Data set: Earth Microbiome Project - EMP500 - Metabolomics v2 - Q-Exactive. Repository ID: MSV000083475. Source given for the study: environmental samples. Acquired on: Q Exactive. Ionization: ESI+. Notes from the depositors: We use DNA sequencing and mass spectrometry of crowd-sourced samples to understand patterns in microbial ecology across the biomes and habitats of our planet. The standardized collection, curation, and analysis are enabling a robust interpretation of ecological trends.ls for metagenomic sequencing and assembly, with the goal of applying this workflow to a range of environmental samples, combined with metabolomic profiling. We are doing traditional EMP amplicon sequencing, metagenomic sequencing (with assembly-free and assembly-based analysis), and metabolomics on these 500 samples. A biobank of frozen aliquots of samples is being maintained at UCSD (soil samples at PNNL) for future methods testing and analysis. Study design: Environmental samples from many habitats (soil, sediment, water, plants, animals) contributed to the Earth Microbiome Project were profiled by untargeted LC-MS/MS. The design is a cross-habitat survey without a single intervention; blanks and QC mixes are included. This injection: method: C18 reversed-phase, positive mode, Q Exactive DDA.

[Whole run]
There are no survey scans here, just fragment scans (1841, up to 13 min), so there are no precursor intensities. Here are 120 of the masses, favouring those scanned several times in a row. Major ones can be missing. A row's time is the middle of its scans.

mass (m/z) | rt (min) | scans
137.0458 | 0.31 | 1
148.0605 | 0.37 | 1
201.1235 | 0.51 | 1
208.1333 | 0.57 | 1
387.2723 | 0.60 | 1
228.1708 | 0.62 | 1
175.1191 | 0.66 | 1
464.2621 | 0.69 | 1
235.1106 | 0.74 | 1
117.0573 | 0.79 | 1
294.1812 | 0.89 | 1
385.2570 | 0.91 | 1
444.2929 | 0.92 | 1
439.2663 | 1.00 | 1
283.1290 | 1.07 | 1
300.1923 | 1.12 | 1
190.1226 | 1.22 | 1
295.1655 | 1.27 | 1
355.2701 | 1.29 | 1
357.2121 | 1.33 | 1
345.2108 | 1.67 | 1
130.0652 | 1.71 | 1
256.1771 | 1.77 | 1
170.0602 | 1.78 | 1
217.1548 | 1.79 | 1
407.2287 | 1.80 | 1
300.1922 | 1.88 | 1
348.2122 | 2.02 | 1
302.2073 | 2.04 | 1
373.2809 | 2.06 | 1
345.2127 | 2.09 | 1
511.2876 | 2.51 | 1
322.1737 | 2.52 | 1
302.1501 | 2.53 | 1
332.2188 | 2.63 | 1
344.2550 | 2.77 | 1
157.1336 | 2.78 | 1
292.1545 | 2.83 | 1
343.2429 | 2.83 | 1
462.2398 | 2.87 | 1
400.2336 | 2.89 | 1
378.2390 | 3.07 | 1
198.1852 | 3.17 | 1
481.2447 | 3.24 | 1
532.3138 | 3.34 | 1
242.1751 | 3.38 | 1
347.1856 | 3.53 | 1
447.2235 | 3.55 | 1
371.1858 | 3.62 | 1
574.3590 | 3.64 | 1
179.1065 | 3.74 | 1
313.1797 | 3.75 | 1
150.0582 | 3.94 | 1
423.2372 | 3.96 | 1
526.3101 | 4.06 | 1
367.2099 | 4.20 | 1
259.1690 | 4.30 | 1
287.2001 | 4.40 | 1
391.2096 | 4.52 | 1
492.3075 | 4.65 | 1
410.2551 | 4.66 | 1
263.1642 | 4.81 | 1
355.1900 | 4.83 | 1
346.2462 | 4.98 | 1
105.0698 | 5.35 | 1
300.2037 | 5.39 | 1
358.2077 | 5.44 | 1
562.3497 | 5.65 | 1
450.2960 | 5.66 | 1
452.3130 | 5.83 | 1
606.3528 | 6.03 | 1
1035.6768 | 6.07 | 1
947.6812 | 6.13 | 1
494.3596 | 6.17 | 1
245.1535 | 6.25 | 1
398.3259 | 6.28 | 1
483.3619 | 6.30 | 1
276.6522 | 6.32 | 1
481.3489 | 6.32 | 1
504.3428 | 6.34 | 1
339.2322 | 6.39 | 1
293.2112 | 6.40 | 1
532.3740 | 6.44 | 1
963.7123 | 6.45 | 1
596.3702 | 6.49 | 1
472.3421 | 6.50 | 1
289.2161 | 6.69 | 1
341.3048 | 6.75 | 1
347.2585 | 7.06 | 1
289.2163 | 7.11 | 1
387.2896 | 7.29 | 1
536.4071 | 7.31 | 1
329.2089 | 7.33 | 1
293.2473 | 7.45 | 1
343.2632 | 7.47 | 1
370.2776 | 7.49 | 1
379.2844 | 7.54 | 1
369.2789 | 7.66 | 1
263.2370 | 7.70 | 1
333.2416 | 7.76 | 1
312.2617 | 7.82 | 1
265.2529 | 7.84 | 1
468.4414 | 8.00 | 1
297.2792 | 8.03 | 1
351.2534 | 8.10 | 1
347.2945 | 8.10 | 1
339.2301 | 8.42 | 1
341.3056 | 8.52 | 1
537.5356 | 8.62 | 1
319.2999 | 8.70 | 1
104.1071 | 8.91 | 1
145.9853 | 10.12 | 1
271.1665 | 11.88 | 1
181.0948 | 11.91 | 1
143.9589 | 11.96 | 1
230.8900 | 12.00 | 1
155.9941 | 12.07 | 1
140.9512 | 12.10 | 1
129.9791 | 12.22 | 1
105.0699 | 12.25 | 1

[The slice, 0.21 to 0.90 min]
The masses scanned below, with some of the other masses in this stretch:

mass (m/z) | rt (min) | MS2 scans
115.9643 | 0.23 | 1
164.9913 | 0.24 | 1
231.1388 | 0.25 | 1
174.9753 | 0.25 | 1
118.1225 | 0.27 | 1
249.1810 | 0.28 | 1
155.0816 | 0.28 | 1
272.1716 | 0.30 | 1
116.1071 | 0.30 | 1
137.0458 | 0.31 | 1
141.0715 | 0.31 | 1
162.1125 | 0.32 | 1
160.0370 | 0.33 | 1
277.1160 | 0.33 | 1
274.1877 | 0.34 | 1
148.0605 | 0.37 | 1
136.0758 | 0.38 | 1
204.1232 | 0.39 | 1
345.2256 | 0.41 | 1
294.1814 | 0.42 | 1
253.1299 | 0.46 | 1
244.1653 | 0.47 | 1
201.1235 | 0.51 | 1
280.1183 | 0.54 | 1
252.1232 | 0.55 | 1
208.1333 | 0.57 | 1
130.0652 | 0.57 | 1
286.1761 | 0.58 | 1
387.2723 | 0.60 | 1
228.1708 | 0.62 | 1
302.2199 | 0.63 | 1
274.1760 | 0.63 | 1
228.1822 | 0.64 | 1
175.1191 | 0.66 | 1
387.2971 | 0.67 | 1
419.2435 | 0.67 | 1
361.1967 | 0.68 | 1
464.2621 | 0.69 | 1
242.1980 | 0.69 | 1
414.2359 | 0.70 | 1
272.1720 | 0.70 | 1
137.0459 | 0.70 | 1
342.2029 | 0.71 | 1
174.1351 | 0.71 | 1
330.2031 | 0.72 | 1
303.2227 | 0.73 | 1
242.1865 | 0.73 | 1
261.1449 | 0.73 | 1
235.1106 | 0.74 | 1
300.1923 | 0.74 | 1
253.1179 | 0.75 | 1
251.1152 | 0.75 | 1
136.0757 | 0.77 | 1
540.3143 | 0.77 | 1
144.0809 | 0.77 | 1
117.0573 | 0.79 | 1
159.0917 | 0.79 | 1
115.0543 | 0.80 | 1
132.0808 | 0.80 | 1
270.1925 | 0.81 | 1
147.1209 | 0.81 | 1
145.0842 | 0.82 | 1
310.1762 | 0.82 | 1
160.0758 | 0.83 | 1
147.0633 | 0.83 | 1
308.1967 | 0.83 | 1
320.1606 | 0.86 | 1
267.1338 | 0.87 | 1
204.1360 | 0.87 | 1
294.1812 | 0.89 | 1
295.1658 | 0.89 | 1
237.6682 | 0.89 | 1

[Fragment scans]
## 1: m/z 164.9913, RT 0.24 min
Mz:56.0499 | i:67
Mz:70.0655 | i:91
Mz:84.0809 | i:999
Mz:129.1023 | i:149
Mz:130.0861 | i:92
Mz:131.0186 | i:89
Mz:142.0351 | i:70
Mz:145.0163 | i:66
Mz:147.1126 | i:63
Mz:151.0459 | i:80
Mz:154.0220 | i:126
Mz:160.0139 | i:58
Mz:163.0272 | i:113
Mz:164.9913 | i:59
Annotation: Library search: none. Formula: undetermined.

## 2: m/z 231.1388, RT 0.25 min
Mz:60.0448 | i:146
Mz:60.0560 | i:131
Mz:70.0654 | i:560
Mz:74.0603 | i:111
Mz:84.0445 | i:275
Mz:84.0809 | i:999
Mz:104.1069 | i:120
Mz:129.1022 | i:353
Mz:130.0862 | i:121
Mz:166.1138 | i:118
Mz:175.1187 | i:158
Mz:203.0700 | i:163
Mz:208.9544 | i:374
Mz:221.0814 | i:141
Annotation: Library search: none. Formula: undetermined. Low-mass fragments fit 84.0809 C5H10N+, 70.0654 C4H8N+. Possible markers: 84.0809 (lysine or pipecolate immonium), 70.0654 (proline immonium).

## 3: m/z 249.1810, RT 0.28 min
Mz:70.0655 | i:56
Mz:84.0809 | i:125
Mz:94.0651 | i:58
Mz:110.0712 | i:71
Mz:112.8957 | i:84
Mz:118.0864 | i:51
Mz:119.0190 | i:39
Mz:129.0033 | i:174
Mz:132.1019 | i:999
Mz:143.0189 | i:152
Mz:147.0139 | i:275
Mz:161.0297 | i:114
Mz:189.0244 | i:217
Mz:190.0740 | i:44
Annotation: Best ion formula, uncertain: C11H25N2O4+.
Peaks:
m/z 132.1019 C6H14NO2+ (C5H11NO2 lost)
m/z 118.0864 C5H12NO2+ (C6H13NO2 lost)
m/z 94.0651 C6H8N+
m/z 84.0809 C5H10N+ (C6H15NO4 lost)
m/z 70.0655 C4H8N+ (C7H17NO4 lost)

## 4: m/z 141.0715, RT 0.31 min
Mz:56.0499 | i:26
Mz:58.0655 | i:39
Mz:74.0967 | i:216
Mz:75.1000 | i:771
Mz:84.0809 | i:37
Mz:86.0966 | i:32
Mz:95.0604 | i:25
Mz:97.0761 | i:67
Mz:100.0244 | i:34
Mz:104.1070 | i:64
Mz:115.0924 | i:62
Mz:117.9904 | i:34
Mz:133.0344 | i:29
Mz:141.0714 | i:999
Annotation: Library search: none. Formula: undetermined.

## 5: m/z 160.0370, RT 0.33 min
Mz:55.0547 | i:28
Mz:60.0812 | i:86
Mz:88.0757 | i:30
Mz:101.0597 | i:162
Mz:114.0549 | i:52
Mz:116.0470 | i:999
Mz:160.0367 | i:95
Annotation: Likely formula C7H7NO2 ([M+Na]+, ion C7H7NNaO2+).
Peaks:
m/z 160.0367 precursor
m/z 116.0470 C6H7NNa+ (CO2 lost)
Chance of each structure for C7H7NO2 [M+Na]+:
0.07 2-Pyridylacetic acid, O=C(O)Cc1ccccn1
0.05 phenylcarbamic acid, O=C(O)Nc1ccccc1
0.88 not listed

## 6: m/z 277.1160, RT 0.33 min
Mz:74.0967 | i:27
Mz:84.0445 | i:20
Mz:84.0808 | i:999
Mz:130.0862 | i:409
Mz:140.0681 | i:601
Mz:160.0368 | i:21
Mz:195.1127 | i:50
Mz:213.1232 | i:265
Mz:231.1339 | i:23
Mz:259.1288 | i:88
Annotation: Best ion formula, uncertain: C12H18N2NaO4+.
Peaks:
m/z 213.1232 C10H17N2O3+ (C2HNaO lost)
m/z 195.1127 C10H15N2O2+ (C2H3NaO2 lost)
m/z 140.0681 C5H11NNaO2+ (C7H7NO2 lost)
m/z 130.0862 C6H12NO2+ (C6H6NNaO2 lost)
m/z 84.0808 C5H10N+ (C7H8NNaO4 lost)

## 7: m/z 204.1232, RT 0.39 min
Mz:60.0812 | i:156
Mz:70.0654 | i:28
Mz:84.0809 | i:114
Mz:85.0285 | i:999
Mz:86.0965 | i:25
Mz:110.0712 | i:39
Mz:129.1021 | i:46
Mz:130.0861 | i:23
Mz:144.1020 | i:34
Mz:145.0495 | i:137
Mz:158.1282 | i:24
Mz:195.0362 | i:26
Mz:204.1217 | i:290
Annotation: Neutral formula C9H17NO4 ([M+H]+); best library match Acetylcarnitine, SMILES CC(=O)OC(CC(=O)[O-])C[N+](C)(C)C. Lipid shorthand: CAR 2:0.
Peaks:
m/z 204.1217 precursor
m/z 145.0495 C6H9O4+ (C3H9N lost)
m/z 144.1020 C7H14NO2+ (C2H4O2 lost)
m/z 85.0285 C4H5O2+ acylcarnitine marker
m/z 84.0809 C5H10N+ (C4H8O4 lost)
m/z 60.0812 C3H10N+ protonated trimethylamine

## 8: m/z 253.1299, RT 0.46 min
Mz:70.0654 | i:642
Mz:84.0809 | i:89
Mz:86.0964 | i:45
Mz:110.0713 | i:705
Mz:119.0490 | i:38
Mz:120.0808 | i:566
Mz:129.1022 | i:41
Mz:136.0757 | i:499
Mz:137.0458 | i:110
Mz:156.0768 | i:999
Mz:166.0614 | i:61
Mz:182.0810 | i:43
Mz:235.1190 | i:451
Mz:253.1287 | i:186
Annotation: [M+H]+ of C11H16N4O3; probably Pro-His, O=C(O)C(Cc1cnc[nH]1)NC(=O)C1CCCN1 or a near isomer.
Peaks:
m/z 253.1287 precursor
m/z 235.1190 C11H15N4O2+ (H2O lost)
m/z 182.0810 C9H12NO3+ (C2H5N3 lost)
m/z 166.0614 C7H8N3O2+ (C4H9NO lost)
m/z 156.0768 C6H10N3O2+ (C5H7NO lost)
m/z 137.0458 C5H5N4O+ (C6H12O2 lost)
m/z 136.0757 C8H10NO+ (C3H7N3O2 lost)
m/z 129.1022 C6H13N2O+ (C5H4N2O2 lost)
m/z 120.0808 C8H10N+ (C3H7N3O3 lost)
m/z 110.0713 C5H8N3+ (C6H9NO3 lost)
m/z 86.0964 C5H12N+ (C6H5N3O3 lost)
m/z 84.0809 C5H10N+ (C6H7N3O3 lost)
m/z 70.0654 C4H8N+ (C7H9N3O3 lost)

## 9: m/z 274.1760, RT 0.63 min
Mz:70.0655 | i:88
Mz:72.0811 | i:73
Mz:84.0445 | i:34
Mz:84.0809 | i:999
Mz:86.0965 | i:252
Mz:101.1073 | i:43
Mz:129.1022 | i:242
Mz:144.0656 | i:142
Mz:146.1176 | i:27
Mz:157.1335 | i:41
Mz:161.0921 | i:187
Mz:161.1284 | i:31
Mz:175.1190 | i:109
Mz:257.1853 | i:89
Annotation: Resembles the [M+H]+ spectrum of H-Lys-Leu-OH (CC(C)CC(NC(=O)C(N)CCCCN)C(=O)O, m/z 260.1969); the precursor differs by +O -H2. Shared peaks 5, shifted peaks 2. So [M+H]+ of C12H23N3O4. Treat the relationship as a lead only.
Peaks:
m/z 161.0921 C6H13N2O3+ (C6H11NO lost)
m/z 144.0656 C6H10NO3+ (C6H14N2O lost)
m/z 129.1022 C6H13N2O+ (C6H11NO3 lost)
m/z 101.1073 C5H13N2+ (C7H11NO4 lost)
m/z 86.0965 C5H12N+ (C7H12N2O4 lost)
m/z 84.0809 C5H10N+ (C7H14N2O4 lost)

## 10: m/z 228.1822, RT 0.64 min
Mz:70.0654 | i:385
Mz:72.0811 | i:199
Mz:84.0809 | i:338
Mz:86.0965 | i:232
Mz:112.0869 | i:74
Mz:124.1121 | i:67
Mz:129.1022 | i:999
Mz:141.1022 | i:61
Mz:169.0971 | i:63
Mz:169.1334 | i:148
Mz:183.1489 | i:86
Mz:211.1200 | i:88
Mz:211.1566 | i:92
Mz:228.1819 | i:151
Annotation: Best ion formula, uncertain: C10H22N5O+. The call may need more than this one scan.
Peaks:
m/z 228.1819 precursor
m/z 169.1334 C9H17N2O+ (CH5N3 lost)
m/z 141.1022 C7H13N2O+ (C3H9N3 lost)
m/z 129.1022 C6H13N2O+ (C4H9N3 lost)
m/z 124.1121 C8H14N+ (C2H8N4O lost)
m/z 112.0869 C5H10N3+ (C5H12N2O lost)
m/z 86.0965 C5H12N+ (C5H10N4O lost)
m/z 84.0809 C5H10N+ (C5H12N4O lost)
m/z 72.0811 C4H10N+ (C6H12N4O lost)
m/z 70.0654 C4H8N+ (C6H14N4O lost)
Chance of each structure for C10H21N5O [M+H]+:
0.10 N=C(N)NCCCCNC(=O)C1CCCN1 (in silico)
0.90 not listed

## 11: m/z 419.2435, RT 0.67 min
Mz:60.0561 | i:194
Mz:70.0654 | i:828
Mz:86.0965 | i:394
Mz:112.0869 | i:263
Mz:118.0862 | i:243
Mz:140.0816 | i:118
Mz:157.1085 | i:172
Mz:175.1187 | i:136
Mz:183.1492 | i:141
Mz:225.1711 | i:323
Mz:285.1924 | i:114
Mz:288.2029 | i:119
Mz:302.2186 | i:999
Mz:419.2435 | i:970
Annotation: Tentatively Arg-Met-Ile, CCC(C)C(NC(=O)C(CCSC)NC(=O)C(N)CCCN=C(N)N)C(=O)O or a related isomer (C17H34N6O4S, [M+H]+). Class: Polypeptides.
Peaks:
m/z 419.2435 precursor
m/z 302.2186 C13H28N5O3+ (C4H7NOS lost)
m/z 288.2029 C12H26N5O3+ (C5H9NOS lost)
m/z 285.1924 C13H25N4O3+ (C4H10N2OS lost)
m/z 225.1711 C11H21N4O+ (C6H14N2O3S lost)
m/z 183.1492 C10H19N2O+
m/z 175.1187 C6H15N4O2+
m/z 157.1085 C6H13N4O+
m/z 140.0816 C6H10N3O+
m/z 118.0862 C5H12NO2+
m/z 112.0869 C5H10N3+
m/z 86.0965 C5H12N+
m/z 70.0654 C4H8N+

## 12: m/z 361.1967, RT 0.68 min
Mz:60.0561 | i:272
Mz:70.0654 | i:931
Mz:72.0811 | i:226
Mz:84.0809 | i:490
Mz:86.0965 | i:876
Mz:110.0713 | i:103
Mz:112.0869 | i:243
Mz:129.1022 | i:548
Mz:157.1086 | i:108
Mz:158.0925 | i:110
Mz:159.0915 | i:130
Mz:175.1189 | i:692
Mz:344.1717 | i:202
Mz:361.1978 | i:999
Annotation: Best ion formula, uncertain: C17H25N6O3+.
Peaks:
m/z 361.1978 precursor
m/z 344.1717 C17H22N5O3+ (NH3 lost)
m/z 175.1189 C6H15N4O2+ (C11H10N2O lost)
m/z 159.0915 C10H11N2+
m/z 158.0925 C6H12N3O2+
m/z 157.1086 C6H13N4O+
m/z 129.1022 C6H13N2O+
m/z 112.0869 C5H10N3+
m/z 110.0713 C5H8N3+
m/z 86.0965 C5H12N+
m/z 84.0809 C5H10N+
m/z 72.0811 C4H10N+
m/z 70.0654 C4H8N+
Chance of each structure for C17H24N6O3 [M+H]+:
0.39 N=C(N)NCCCC(N)C(=O)NC(Cc1c[nH]c2ccccc12)C(=O)O
0.03 tryptophylarginine, NC(N)=NCCCC(NC(=O)C(N)Cc1c[nH]c2ccccc12)C(=O)O
0.58 not listed

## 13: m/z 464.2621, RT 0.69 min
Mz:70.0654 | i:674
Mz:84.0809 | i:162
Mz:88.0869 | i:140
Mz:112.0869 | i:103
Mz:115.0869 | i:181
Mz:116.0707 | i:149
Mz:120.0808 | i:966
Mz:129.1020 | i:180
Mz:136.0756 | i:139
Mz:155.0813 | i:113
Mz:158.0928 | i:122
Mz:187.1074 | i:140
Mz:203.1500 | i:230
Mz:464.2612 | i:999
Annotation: Best ion formula, uncertain: C21H34N7O5+.
Peaks:
m/z 464.2612 precursor
m/z 203.1500 C8H19N4O2+
m/z 187.1074 C8H15N2O3+
m/z 158.0928 C6H12N3O2+
m/z 155.0813 C7H11N2O2+
m/z 136.0756 C8H10NO+
m/z 129.1020 C6H13N2O+
m/z 120.0808 C8H10N+
m/z 116.0707 C5H10NO2+
m/z 115.0869 C5H11N2O+
m/z 112.0869 C5H10N3+
m/z 88.0869 C3H10N3+
m/z 84.0809 C5H10N+
m/z 70.0654 C4H8N+

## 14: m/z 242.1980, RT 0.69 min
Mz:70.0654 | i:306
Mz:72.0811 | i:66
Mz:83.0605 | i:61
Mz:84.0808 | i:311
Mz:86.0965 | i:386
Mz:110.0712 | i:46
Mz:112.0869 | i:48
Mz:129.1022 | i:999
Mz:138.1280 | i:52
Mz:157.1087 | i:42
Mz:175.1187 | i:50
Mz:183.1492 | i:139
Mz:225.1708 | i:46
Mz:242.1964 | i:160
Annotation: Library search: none. Candidate ion formulas, none certain: C11H24N5O+ 0.77. If right, neutral C11H23N5O, [M+H]+. If C11H24N5O+: fragment formulas: 225.1708 C11H21N4O+, 183.1492 C10H19N2O+, 157.1087 C6H13N4O+, 138.1280 C9H16N+, 129.1022 C6H13N2O+, 112.0869 C5H10N3+, 110.0712 C5H8N3+, 86.0965 C5H12N+, 84.0808 C5H10N+, 83.0605 C4H7N2+, 72.0811 C4H10N+, 70.0654 C4H8N+.

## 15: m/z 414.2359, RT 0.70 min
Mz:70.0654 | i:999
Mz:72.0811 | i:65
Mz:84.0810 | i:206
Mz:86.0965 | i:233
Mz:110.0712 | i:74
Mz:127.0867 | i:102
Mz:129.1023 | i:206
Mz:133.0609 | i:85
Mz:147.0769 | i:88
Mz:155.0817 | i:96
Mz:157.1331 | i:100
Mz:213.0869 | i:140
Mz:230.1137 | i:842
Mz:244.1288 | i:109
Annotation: Likely formula C18H31N5O6 ([M+H]+, ion C18H32N5O6+).
Peaks:
m/z 244.1288 C10H18N3O4+ (C8H14N2O2 lost)
m/z 230.1137 C9H16N3O4+ (C9H16N2O2 lost)
m/z 213.0869 C9H13N2O4+
m/z 157.1331 C8H17N2O+
m/z 155.0817 C7H11N2O2+
m/z 147.0769 C5H11N2O3+
m/z 133.0609 C4H9N2O3+
m/z 129.1023 C6H13N2O+
m/z 127.0867 C6H11N2O+
m/z 110.0712 C5H8N3+
m/z 86.0965 C5H12N+
m/z 84.0810 C5H10N+
m/z 72.0811 C4H10N+
m/z 70.0654 C4H8N+

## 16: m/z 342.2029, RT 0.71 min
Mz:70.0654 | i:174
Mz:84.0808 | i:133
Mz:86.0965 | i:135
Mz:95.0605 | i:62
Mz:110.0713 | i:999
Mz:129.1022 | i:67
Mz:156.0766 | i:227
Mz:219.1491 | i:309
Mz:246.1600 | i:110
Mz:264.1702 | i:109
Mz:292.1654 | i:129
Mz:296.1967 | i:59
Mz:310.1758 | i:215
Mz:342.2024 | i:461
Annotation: Best ion formula, uncertain: C16H28N3O5+. This ion alone may not settle the call.
Peaks:
m/z 342.2024 precursor
m/z 310.1758 C15H24N3O4+ (CH4O lost)
m/z 296.1967 C15H26N3O3+ (CH2O2 lost)
m/z 292.1654 C15H22N3O3+
m/z 264.1702 C14H22N3O2+ (C2H6O3 lost)
m/z 246.1600 C14H20N3O+
m/z 219.1491 C13H19N2O+ (C3H9NO4 lost)
m/z 156.0766 C6H10N3O2+ (C10H18O3 lost)
m/z 129.1022 C6H13N2O+
m/z 110.0713 C5H8N3+
m/z 95.0605 C5H7N2+
m/z 86.0965 C5H12N+
m/z 84.0808 C5H10N+
m/z 70.0654 C4H8N+

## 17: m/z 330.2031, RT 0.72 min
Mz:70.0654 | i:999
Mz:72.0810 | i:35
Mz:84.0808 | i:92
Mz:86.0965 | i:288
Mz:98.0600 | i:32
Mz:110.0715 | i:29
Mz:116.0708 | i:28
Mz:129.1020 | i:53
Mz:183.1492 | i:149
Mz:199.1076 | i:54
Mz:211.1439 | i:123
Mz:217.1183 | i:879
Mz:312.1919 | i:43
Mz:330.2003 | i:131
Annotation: Tentatively Ile-Pro-Thr, CCC(C)C(N)C(=O)N1CCCC1C(=O)NC(C(=O)O)C(C)O or a related isomer (C15H27N3O5, [M+H]+).
Peaks:
m/z 330.2003 precursor
m/z 312.1919 C15H26N3O4+ (H2O lost)
m/z 217.1183 C9H17N2O4+ (C6H11NO lost)
m/z 211.1439 C11H19N2O2+ (C4H9NO3 lost)
m/z 199.1076 C9H15N2O3+ (C6H13NO2 lost)
m/z 183.1492 C10H19N2O+ (C5H9NO4 lost)
m/z 129.1020 C6H13N2O+
m/z 86.0965 C5H12N+
m/z 84.0808 C5H10N+
m/z 70.0654 C4H8N+

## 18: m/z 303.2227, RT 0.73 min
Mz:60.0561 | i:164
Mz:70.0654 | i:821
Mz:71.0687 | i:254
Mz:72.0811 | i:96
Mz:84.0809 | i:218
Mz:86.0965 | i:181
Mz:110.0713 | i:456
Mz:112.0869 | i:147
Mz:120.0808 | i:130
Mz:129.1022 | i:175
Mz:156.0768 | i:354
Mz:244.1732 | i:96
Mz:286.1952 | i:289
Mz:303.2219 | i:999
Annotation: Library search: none. Formula: undetermined. Mass differences fit NH3 to 286.1952. Low-mass fragments fit 129.1022 C6H13N2O+, 112.0869 C5H10N3+, 86.0965 C5H12N+, 84.0809 C5H10N+, 72.0811 C4H10N+, 70.0654 C4H8N+. Possible markers: 86.0965 (leucine or isoleucine immonium), 84.0809 (lysine or pipecolate immonium), 70.0654 (proline immonium).

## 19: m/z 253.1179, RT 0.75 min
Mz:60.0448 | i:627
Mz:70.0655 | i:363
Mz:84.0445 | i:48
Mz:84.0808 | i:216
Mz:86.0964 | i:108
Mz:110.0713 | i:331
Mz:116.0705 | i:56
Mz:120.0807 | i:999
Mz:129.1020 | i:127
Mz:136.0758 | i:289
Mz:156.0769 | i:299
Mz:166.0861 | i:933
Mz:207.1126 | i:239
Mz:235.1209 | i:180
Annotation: Tentative: Ser-phe (C12H16N2O4, [M+H]+), NC(CO)C(=O)NC(Cc1ccccc1)C(=O)O, or a close isomer.
Peaks:
m/z 207.1126 C11H15N2O2+ (CH2O2 lost)
m/z 166.0861 C9H12NO2+ (C3H5NO2 lost)
m/z 136.0758 C8H10NO+ (C4H7NO3 lost)
m/z 129.1020 C6H13N2O+ (C6H4O3 lost)
m/z 120.0807 C8H10N+ (C4H7NO4 lost)
m/z 86.0964 C5H12N+ (C7H5NO4 lost)
m/z 84.0808 C5H10N+ (C7H7NO4 lost)
m/z 84.0445 C4H6NO+ (C8H11NO3 lost)
m/z 70.0655 C4H8N+ (C8H9NO4 lost)
m/z 60.0448 C2H6NO+ (C10H11NO3 lost)

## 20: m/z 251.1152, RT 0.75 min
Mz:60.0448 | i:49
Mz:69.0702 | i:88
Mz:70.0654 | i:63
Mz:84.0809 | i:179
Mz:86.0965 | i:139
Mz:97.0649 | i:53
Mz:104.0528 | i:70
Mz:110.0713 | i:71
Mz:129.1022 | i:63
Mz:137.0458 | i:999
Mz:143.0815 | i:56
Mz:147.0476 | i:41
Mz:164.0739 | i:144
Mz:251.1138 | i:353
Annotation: Best ion formula, uncertain: C11H15N4O3+. This scan alone may not settle the call.
Peaks:
m/z 251.1138 precursor
m/z 143.0815 C6H11N2O2+ (C5H4N2O lost)
m/z 137.0458 C5H5N4O+ (C6H10O2 lost)
m/z 110.0713 C5H8N3+ (C6H7NO3 lost)
m/z 97.0649 C6H9O+ (C5H6N4O2 lost)
m/z 86.0965 C5H12N+ (C6H3N3O3 lost)
m/z 84.0809 C5H10N+ (C6H5N3O3 lost)
m/z 70.0654 C4H8N+ (C7H7N3O3 lost)
m/z 69.0702 C5H9+ (C6H6N4O3 lost)
m/z 60.0448 C2H6NO+ (C9H9N3O2 lost)

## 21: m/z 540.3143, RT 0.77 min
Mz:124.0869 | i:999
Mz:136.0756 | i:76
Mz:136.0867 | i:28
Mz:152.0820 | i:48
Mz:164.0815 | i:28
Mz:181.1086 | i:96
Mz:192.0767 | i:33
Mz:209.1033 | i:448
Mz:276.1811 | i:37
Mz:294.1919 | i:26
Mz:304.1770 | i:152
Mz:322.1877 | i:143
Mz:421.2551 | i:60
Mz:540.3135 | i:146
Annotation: Likely formula C24H41N7O7 ([M+H]+, ion C24H42N7O7+).
Peaks:
m/z 540.3135 precursor
m/z 421.2551 C20H33N6O4+ (C4H9NO3 lost)
m/z 322.1877 C15H24N5O3+
m/z 304.1770 C15H22N5O2+
m/z 209.1033 C9H13N4O2+
m/z 181.1086 C8H13N4O+
m/z 152.0820 C7H10N3O+
m/z 136.0756 C8H10NO+
m/z 124.0869 C6H10N3+

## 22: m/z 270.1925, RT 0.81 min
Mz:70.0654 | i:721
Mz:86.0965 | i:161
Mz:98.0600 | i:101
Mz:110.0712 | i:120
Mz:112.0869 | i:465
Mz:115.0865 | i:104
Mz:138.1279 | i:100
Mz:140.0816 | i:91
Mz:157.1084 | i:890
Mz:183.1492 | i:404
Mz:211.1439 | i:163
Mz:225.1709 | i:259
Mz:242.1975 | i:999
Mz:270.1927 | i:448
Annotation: Ion formula C12H24N5O2+; adduct and structure open.
Peaks:
m/z 270.1927 precursor
m/z 242.1975 C11H24N5O+ (CO lost)
m/z 225.1709 C11H21N4O+ (CH3NO lost)
m/z 211.1439 C11H19N2O2+ (CH5N3 lost)
m/z 183.1492 C10H19N2O+ (C2H5N3O lost)
m/z 157.1084 C6H13N4O+ (C6H11NO lost)
m/z 140.0816 C6H10N3O+ (C6H14N2O lost)
m/z 138.1279 C9H16N+ (C3H8N4O2 lost)
m/z 115.0865 C5H11N2O+ (C7H13N3O lost)
m/z 112.0869 C5H10N3+ (C7H14N2O2 lost)
m/z 110.0712 C5H8N3+ (C7H16N2O2 lost)
m/z 98.0600 C5H8NO+ (C7H16N4O lost)
m/z 86.0965 C5H12N+ (C7H12N4O2 lost)
m/z 70.0654 C4H8N+

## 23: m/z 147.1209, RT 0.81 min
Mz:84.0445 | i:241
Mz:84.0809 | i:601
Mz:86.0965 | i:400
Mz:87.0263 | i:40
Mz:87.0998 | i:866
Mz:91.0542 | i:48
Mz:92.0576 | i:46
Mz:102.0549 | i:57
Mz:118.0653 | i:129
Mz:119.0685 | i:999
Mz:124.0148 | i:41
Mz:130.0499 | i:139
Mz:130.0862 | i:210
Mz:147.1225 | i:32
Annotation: Ion formula C7H16NO2+; adduct and structure open. The selected precursor is its M+1 isotope peak.

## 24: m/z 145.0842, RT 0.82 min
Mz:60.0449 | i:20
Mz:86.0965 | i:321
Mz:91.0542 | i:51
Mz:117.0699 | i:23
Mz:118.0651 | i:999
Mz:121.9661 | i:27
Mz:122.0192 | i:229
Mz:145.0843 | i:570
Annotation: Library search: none. Formula: undetermined.

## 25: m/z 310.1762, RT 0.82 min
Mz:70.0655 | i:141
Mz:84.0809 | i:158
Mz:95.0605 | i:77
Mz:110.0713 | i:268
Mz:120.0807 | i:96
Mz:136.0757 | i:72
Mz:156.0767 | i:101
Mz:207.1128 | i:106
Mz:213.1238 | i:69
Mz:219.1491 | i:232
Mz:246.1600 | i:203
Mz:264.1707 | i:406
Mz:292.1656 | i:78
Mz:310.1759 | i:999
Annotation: Likely formula C15H23N3O4 ([M+H]+, ion C15H24N3O4+).
Peaks:
m/z 310.1759 precursor
m/z 292.1656 C15H22N3O3+ (H2O lost)
m/z 264.1707 C14H22N3O2+ (CH2O2 lost)
m/z 246.1600 C14H20N3O+ (CH2O2 + H2O lost)
m/z 219.1491 C13H19N2O+ (C2H5NO3 lost)
m/z 213.1238 C10H17N2O3+ (C5H7NO lost)
m/z 207.1128 C11H15N2O2+ (C4H9NO2 lost)
m/z 156.0767 C6H10N3O2+ (C9H14O2 lost)
m/z 136.0757 C8H10NO+ (C7H14N2O3 lost)
m/z 120.0807 C8H10N+ (C7H14N2O4 lost)
m/z 110.0713 C5H8N3+
m/z 95.0605 C5H7N2+
m/z 84.0809 C5H10N+
m/z 70.0655 C4H8N+

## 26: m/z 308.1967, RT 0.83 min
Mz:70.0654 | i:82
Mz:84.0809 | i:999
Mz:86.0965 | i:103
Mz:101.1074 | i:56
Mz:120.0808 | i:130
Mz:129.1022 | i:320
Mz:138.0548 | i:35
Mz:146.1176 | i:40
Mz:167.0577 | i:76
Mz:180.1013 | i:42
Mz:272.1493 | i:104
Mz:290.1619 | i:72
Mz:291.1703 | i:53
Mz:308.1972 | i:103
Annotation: Ion formula C16H26N3O3+; adduct and structure open.
Peaks:
m/z 308.1972 precursor
m/z 291.1703 C16H23N2O3+ (NH3 lost)
m/z 180.1013 C10H14NO2+ (C6H12N2O lost)
m/z 146.1176 C7H16NO2+ (C9H10N2O lost)
m/z 129.1022 C6H13N2O+ (C10H13NO2 lost)
m/z 120.0808 C8H10N+ (C8H16N2O3 lost)
m/z 101.1074 C5H13N2+
m/z 86.0965 C5H12N+
m/z 84.0809 C5H10N+
m/z 70.0654 C4H8N+

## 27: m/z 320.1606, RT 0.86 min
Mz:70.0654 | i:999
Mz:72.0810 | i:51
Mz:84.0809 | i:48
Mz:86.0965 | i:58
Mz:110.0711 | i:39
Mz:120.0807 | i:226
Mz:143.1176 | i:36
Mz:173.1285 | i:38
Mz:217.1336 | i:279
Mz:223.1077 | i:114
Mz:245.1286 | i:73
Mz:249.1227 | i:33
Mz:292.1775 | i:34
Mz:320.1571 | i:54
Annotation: [M+H]+ of C16H21N3O4; probably Pro-Phe-Gly, O=C(O)CNC(=O)C(Cc1ccccc1)NC(=O)C1CCCN1 or a near isomer.
Peaks:
m/z 320.1571 precursor
m/z 245.1286 C14H17N2O2+ (C2H5NO2 lost)
m/z 223.1077 C11H15N2O3+ (C5H7NO lost)
m/z 217.1336 C13H17N2O+ (C3H5NO3 lost)
m/z 120.0807 C8H10N+
m/z 86.0965 C5H12N+
m/z 84.0809 C5H10N+
m/z 72.0810 C4H10N+
m/z 70.0654 C4H8N+

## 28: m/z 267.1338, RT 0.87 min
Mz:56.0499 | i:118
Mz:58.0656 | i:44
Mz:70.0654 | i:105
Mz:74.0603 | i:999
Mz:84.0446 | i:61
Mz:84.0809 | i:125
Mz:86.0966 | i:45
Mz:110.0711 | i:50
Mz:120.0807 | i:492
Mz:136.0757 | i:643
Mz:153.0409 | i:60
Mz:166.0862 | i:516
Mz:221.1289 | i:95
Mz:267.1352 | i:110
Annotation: [M+H]+ of C13H18N2O4. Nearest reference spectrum H-Thr-Phe-OH, CC(O)C(N)C(=O)NC(Cc1ccccc1)C(=O)O; the fit is partial, so an isomer is as likely.
Peaks:
m/z 267.1352 precursor
m/z 221.1289 C12H17N2O2+ (CH2O2 lost)
m/z 166.0862 C9H12NO2+ (C4H7NO2 lost)
m/z 136.0757 C8H10NO+ (C5H9NO3 lost)
m/z 120.0807 C8H10N+ (C5H9NO4 lost)
m/z 86.0966 C5H12N+ (C8H7NO4 lost)
m/z 84.0809 C5H10N+ (C8H9NO4 lost)
m/z 84.0446 C4H6NO+ (C9H13NO3 lost)
m/z 74.0603 C3H8NO+ (C10H11NO3 lost)
m/z 70.0654 C4H8N+ (C9H11NO4 lost)
m/z 58.0656 C3H8N+
m/z 56.0499 C3H6N+

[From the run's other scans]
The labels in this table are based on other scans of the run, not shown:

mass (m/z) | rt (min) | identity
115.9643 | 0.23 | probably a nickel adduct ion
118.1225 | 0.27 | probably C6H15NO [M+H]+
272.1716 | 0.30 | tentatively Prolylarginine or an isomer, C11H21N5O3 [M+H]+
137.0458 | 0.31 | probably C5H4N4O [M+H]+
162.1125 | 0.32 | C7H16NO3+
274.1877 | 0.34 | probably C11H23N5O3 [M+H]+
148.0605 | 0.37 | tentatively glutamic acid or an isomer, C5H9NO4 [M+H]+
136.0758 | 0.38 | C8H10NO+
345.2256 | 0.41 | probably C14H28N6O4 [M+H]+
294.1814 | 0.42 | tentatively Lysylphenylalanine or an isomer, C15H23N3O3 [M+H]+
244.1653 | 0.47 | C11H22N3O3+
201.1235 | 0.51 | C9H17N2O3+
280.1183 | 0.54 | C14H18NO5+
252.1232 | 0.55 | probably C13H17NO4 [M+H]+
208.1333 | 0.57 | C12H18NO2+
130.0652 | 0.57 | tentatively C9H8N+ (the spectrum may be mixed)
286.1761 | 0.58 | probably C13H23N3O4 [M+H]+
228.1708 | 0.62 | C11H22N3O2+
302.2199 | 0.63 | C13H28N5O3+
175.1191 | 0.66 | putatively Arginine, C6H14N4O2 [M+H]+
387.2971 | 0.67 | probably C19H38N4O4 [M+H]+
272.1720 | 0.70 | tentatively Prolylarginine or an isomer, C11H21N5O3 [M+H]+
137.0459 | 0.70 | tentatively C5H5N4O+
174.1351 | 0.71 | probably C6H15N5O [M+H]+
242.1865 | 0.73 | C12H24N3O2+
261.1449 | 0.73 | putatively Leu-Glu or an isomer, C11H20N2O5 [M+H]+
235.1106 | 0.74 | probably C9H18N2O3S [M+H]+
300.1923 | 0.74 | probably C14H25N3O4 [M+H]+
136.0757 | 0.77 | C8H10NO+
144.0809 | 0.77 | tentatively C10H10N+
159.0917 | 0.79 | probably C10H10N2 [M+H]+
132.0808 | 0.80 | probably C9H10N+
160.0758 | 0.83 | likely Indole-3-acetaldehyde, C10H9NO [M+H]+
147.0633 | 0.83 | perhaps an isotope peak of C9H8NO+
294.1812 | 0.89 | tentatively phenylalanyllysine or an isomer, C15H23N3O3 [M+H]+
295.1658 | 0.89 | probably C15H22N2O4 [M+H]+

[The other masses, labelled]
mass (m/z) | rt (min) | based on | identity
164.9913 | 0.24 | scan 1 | unknown
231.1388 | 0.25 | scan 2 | unknown
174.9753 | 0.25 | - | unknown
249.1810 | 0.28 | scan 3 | tentatively C11H25N2O4+
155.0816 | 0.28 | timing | probably [M+NH4]+ of the molecule that gives 160.0370 (C7H7NO2)
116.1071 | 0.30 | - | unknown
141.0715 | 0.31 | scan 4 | unknown
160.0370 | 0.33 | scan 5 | probably C7H7NO2 [M+Na]+
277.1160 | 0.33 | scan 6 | tentatively C12H18N2NaO4+
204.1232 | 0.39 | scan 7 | putatively Acetylcarnitine, C9H17NO4 [M+H]+
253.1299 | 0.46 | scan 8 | likely Pro-His or an isomer, C11H16N4O3 [M+H]+
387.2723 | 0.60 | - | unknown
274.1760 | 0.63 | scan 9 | probably C12H23N3O4 [M+H]+
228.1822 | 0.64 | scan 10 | tentatively C10H22N5O+
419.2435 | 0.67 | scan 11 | tentatively Arg-Met-Ile or an isomer, C17H34N6O4S [M+H]+
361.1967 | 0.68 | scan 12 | tentatively C17H25N6O3+
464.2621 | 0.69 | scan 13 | tentatively C21H34N7O5+
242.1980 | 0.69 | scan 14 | unknown
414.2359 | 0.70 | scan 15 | probably C18H31N5O6 [M+H]+
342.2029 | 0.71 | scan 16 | tentatively C16H28N3O5+
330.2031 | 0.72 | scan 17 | tentatively Ile-Pro-Thr or an isomer, C15H27N3O5 [M+H]+
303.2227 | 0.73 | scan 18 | unknown
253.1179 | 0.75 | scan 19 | tentatively Ser-phe or an isomer, C12H16N2O4 [M+H]+
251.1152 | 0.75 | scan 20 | tentatively C11H15N4O3+
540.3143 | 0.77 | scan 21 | probably C24H41N7O7 [M+H]+
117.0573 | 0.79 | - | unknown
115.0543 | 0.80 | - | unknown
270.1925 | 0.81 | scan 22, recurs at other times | C12H24N5O2+ (perhaps background, or a peak's tail)
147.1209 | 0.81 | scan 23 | perhaps an isotope peak of C7H16NO2+
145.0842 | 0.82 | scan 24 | unknown
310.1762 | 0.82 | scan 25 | probably C15H23N3O4 [M+H]+
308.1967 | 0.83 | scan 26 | C16H26N3O3+
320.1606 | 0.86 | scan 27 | likely Pro-Phe-Gly or an isomer, C16H21N3O4 [M+H]+
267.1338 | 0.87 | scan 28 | tentatively H-Thr-Phe-OH or an isomer, C13H18N2O4 [M+H]+
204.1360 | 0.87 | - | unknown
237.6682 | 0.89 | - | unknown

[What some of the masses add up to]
- At 0.33 min, 2 masses probably come from one molecule, C7H7NO2: 160.0370 [M+Na]+ and 155.0816 [M+NH4]+.